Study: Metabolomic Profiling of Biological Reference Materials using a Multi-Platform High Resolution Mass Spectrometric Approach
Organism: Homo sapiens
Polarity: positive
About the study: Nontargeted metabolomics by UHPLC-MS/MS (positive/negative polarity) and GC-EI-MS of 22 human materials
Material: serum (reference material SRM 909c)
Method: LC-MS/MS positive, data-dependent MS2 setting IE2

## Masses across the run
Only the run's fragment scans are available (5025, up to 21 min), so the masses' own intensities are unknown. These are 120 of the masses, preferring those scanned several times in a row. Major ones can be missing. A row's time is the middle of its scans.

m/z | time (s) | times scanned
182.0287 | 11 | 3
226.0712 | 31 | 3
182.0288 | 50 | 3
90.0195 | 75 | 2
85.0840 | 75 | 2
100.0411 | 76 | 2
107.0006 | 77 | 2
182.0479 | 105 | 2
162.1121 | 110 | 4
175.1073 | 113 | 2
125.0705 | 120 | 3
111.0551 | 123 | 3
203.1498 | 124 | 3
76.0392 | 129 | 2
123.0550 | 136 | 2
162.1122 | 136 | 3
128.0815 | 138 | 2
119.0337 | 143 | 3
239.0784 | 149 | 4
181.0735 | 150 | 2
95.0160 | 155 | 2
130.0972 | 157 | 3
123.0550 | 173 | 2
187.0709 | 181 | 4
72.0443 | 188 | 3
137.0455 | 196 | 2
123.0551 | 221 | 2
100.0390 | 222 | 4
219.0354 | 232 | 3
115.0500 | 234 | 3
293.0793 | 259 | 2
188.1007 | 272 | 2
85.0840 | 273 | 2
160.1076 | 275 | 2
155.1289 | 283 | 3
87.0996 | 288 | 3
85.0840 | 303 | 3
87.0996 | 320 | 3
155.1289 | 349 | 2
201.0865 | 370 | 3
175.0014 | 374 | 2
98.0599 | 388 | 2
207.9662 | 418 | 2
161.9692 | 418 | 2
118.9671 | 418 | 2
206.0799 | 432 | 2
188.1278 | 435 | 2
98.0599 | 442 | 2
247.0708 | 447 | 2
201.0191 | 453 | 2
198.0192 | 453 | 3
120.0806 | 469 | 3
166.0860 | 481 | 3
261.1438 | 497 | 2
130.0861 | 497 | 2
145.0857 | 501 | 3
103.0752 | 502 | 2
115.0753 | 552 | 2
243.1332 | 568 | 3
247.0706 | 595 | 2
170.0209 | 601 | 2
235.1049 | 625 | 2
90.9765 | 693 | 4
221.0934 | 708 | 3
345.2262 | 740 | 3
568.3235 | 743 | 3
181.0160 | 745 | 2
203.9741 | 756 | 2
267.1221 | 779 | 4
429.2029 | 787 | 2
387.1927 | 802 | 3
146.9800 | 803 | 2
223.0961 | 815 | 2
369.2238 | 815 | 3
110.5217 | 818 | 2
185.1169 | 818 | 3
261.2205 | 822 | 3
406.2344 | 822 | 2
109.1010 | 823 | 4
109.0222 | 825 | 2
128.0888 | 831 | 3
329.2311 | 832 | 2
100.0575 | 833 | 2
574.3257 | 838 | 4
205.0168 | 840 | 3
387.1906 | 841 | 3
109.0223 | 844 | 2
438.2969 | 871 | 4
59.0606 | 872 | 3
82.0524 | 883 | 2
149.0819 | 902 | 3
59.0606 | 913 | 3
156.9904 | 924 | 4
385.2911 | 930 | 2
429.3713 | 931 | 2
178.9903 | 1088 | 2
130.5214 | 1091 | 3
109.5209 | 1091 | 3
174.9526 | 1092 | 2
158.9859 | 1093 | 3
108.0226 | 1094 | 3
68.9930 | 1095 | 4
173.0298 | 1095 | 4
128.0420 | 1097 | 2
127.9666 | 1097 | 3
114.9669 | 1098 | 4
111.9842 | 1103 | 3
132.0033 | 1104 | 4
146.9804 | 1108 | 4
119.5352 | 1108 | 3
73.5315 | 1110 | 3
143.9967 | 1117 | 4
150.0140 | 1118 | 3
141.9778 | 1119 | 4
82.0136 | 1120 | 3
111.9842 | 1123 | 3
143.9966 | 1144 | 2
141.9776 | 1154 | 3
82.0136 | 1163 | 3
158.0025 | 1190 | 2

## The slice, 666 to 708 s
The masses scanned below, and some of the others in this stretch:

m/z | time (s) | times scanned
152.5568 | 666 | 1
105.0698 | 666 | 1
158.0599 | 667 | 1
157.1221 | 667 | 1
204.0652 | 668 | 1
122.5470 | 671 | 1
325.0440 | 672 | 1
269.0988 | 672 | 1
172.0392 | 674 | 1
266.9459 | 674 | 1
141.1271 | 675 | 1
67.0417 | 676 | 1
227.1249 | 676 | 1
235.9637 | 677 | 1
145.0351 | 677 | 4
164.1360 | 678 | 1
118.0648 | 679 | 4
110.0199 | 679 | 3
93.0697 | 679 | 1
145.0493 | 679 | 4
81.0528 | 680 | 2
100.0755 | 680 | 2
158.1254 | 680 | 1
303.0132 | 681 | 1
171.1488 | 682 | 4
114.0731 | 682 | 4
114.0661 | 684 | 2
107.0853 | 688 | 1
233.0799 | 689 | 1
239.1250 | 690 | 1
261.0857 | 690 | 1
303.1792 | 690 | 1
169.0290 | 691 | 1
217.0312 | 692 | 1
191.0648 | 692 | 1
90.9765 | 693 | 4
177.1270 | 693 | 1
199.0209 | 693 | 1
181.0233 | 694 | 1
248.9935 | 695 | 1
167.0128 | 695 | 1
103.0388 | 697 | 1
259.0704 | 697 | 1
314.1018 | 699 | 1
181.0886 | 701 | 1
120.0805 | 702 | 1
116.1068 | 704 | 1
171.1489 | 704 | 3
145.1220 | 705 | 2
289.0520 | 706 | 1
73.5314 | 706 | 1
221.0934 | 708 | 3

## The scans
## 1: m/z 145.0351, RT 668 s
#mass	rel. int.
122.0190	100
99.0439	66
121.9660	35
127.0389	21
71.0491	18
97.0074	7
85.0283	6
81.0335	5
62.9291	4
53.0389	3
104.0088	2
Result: By mass alone: 99.0439 C5H7O2+, 85.0283 C4H5O2+, 71.0491 C4H7O+.

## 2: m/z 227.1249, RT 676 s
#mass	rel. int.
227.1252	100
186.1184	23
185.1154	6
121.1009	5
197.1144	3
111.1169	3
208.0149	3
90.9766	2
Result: Losses from the precursor: CH2O to 197.1144, C2H2O to 185.1154. By mass alone: 111.1169 C8H15+.

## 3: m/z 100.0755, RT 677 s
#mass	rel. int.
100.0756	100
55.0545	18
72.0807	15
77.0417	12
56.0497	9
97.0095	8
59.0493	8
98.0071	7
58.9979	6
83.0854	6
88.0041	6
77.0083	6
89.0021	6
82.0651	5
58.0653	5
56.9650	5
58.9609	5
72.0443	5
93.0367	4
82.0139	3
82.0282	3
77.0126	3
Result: Composition C5H10NO+; not identified further.

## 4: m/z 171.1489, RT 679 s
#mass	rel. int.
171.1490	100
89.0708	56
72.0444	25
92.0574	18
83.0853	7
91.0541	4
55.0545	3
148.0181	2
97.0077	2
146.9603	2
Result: Ion C9H19N2O+, likely [M+H]+ of C9H18N2O; structure open. (p = 0.87).
Ranked candidates for C9H18N2O [M+H]+:
27% 3-Cyclohexyl-1,1-dimethylurea, CN(C)C(=O)NC1CCCCC1
73% other
Assigned peaks:
55.0545 C4H7+ (C5H12N2O lost)
72.0444 C3H6NO+ (C6H13N lost)
83.0853 C6H11+ (C3H8N2O lost)
89.0708 C3H9N2O+ (C6H10 lost)
91.0541 C7H7+
171.1490 C9H19N2O+ (precursor)

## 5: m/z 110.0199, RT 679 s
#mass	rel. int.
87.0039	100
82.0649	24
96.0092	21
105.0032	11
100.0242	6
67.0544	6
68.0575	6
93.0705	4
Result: Reads as inorganic or metal-containing ion. A better scan would help confirm this. (p = 0.90)

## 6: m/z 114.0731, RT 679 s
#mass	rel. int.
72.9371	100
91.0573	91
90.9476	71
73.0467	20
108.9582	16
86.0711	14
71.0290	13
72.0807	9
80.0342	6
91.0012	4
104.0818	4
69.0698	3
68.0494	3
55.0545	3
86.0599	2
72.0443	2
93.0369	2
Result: No annotation.

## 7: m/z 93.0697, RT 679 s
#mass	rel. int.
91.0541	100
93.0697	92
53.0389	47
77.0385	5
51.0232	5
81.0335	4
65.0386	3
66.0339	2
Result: Composition C7H9+; not identified further.

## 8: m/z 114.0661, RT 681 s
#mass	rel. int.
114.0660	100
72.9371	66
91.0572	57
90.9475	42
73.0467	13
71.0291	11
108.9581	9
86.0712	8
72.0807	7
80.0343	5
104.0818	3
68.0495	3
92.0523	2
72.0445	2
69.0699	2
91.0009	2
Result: Tentative composition C4H8N3O+. The call may need more than this one scan. Much of the strong signal is not assigned to this ion.

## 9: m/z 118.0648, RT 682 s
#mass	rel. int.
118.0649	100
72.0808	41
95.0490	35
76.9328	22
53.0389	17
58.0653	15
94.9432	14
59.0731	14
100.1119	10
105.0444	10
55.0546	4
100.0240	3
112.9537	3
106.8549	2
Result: Composition C8H8N+; not identified further.

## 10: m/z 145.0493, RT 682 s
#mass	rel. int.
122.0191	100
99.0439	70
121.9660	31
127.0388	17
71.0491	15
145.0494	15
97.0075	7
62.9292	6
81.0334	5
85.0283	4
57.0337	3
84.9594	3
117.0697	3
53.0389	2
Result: Composition C6H9O4+; not identified further. Much of the strong signal is not assigned to this ion.

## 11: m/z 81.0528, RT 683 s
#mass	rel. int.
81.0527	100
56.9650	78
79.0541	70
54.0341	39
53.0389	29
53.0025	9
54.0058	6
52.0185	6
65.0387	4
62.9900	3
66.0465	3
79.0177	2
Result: No annotation.

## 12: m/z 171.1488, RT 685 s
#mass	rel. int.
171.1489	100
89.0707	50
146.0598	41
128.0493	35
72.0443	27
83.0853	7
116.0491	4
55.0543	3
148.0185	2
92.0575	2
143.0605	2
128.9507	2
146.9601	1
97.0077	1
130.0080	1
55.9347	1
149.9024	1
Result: Ion C9H19N2O+, likely [M+H]+ of C9H18N2O; structure open. (p = 0.97).
Ranked candidates for C9H18N2O [M+H]+:
16% 3-Cyclohexyl-1,1-dimethylurea, CN(C)C(=O)NC1CCCCC1
84% other
Assigned peaks:
55.0543 C4H7+ (C5H12N2O lost)
72.0443 C3H6NO+ (C6H13N lost)
83.0853 C6H11+ (C3H8N2O lost)
89.0707 C3H9N2O+ (C6H10 lost)
171.1489 C9H19N2O+ (precursor)

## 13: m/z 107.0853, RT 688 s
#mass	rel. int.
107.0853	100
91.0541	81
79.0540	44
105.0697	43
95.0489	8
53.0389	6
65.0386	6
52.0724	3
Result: Composition C8H11+; not identified further. (p = 1.00).
Assigned peaks:
53.0389 C4H5+ (C4H6 lost)
65.0386 C5H5+ (C3H6 lost)
79.0540 C6H7+ (C2H4 lost)
91.0541 C7H7+ (CH4 lost)
107.0853 C8H11+ (precursor)

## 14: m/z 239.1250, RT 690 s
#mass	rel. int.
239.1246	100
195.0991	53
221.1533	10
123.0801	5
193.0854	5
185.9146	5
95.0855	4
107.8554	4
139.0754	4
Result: Tentative composition C11H20NaO4+. (p = 0.82).
Assigned peaks:
95.0855 C7H11+ (C4H9NaO4 lost)
123.0801 C8H11O+
139.0754 C8H11O2+
195.0991 C9H16NaO3+ (C2H4O lost)
239.1246 C11H20NaO4+ (precursor)

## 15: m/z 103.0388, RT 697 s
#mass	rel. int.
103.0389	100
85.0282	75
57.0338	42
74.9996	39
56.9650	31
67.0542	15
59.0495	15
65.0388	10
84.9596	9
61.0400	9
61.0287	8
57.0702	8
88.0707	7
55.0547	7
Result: Ion C4H7O3+, likely [M+H]+ of C4H6O3; structure open. (p = 0.94).
Ranked candidates for C4H6O3 [M+H]+:
18% Acetoacetic acid, CC(=O)CC(=O)O
8% Succinic acid semialdehyde, O=CCCC(=O)O
74% other
Assigned peaks:
57.0338 C3H5O+ (CH2O2 lost)
59.0495 C3H7O+ (CO2 lost)
61.0287 C2H5O2+ (C2H2O lost)
85.0282 C4H5O2+ (H2O lost)
103.0389 C4H7O3+ (precursor)

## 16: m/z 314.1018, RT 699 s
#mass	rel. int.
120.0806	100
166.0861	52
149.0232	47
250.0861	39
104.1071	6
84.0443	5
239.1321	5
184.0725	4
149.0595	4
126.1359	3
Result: Likely 2-[(1-carboxy-2-phenylethyl)carbamoyl]benzoic acid, O=C(O)c1ccccc1C(=O)NC(Cc1ccccc1)C(=O)O (C17H15NO5, [M+H]+). (p = 0.75). Likely class: Carboxylic acids and derivatives.
Ranked candidates for C17H15NO5 [M+H]+:
75% 2-[(1-carboxy-2-phenylethyl)carbamoyl]benzoic acid, O=C(O)c1ccccc1C(=O)NC(Cc1ccccc1)C(=O)O
25% other
Assigned peaks:
84.0443 C4H6NO+
120.0806 C8H10N+ phenylalanine immonium
149.0232 C8H5O3+ (*C(=O)c1ccccc1C(=O)O)
166.0861 C9H12NO2+ (*NC(Cc1ccccc1)C(=O)O)
250.0861 C16H12NO2+ (CH2O2 + H2O lost)

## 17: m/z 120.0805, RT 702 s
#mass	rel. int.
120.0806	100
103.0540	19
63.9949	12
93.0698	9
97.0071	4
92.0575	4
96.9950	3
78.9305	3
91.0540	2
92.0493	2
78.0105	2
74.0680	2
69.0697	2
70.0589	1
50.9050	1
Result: Composition C8H10N+; not identified further. (p = 1.00).
Assigned peaks:
91.0540 C7H7+ (CH3N lost)
92.0493 C6H6N+ (C2H4 lost)
93.0698 C7H9+ (HCN lost)
103.0540 C8H7+ (NH3 lost)
120.0806 C8H10N+ (precursor)

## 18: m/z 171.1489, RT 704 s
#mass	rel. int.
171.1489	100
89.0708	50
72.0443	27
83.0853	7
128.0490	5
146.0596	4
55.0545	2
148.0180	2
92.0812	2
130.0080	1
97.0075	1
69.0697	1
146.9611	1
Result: Ion C9H19N2O+, likely [M+H]+ of C9H18N2O; structure open. (p = 0.92).
Ranked candidates for C9H18N2O [M+H]+:
37% 3-Cyclohexyl-1,1-dimethylurea, CN(C)C(=O)NC1CCCCC1
63% other
Assigned peaks:
72.0443 C3H6NO+ (C6H13N lost)
83.0853 C6H11+ (C3H8N2O lost)
89.0708 C3H9N2O+ (C6H10 lost)
171.1489 C9H19N2O+ (precursor)

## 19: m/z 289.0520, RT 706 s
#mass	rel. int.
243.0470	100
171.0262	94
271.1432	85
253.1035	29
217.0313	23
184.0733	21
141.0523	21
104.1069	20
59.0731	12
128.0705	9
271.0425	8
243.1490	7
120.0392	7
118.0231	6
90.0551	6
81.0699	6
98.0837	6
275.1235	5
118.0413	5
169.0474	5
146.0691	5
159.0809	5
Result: Losses from the precursor: CH2O2 to 243.0470. By mass alone: 81.0699 C6H9+.

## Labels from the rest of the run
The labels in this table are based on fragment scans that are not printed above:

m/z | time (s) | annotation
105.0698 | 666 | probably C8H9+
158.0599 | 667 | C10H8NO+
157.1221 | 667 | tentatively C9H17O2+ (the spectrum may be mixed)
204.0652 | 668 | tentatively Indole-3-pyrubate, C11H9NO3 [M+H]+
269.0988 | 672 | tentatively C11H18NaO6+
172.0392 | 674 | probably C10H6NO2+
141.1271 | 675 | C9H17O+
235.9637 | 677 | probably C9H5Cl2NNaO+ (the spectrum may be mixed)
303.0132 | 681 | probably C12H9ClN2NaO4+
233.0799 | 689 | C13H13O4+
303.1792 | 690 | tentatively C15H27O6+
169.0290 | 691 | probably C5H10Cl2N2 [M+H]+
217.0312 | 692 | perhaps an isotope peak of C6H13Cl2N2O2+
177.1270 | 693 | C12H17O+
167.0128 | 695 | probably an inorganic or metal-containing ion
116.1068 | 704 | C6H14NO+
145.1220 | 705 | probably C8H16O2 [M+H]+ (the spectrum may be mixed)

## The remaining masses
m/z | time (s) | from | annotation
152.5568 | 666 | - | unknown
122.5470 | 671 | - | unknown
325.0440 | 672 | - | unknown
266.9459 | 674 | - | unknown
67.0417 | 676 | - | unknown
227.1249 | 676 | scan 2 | unknown
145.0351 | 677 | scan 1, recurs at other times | unknown (perhaps background, or a peak's tail)
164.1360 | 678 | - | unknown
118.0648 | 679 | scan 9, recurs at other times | probably C8H8N+ (perhaps background, or a peak's tail)
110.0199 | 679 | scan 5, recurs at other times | probably an inorganic or metal-containing ion (perhaps background, or a peak's tail)
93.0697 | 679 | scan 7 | probably C7H9+
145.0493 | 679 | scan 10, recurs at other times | probably C6H9O4+ (the spectrum may be mixed) (perhaps background, or a peak's tail)
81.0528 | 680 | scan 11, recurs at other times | unknown (perhaps background, or a peak's tail)
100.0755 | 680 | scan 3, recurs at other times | probably C5H10NO+ (perhaps background, or a peak's tail)
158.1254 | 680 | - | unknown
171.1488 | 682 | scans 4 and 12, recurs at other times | probably C9H18N2O [M+H]+ (perhaps background, or a peak's tail)
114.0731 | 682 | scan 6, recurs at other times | unknown (perhaps background, or a peak's tail)
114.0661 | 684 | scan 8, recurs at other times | tentatively C4H8N3O+ (the spectrum may be mixed) (perhaps background, or a peak's tail)
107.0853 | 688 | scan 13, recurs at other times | C8H11+ (perhaps background, or a peak's tail)
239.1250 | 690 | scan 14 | tentatively C11H20NaO4+
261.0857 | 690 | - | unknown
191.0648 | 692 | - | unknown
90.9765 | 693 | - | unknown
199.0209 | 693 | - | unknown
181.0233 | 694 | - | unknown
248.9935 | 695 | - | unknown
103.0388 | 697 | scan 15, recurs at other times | probably C4H6O3 [M+H]+ (perhaps background, or a peak's tail)
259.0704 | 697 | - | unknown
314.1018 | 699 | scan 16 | likely 2-[(1-carboxy-2-phenylethyl)carbamoyl]benzoic acid, C17H15NO5 [M+H]+
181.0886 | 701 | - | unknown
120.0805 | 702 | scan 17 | C8H10N+
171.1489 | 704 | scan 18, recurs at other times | probably C9H18N2O [M+H]+ (perhaps background, or a peak's tail)
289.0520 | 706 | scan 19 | unknown
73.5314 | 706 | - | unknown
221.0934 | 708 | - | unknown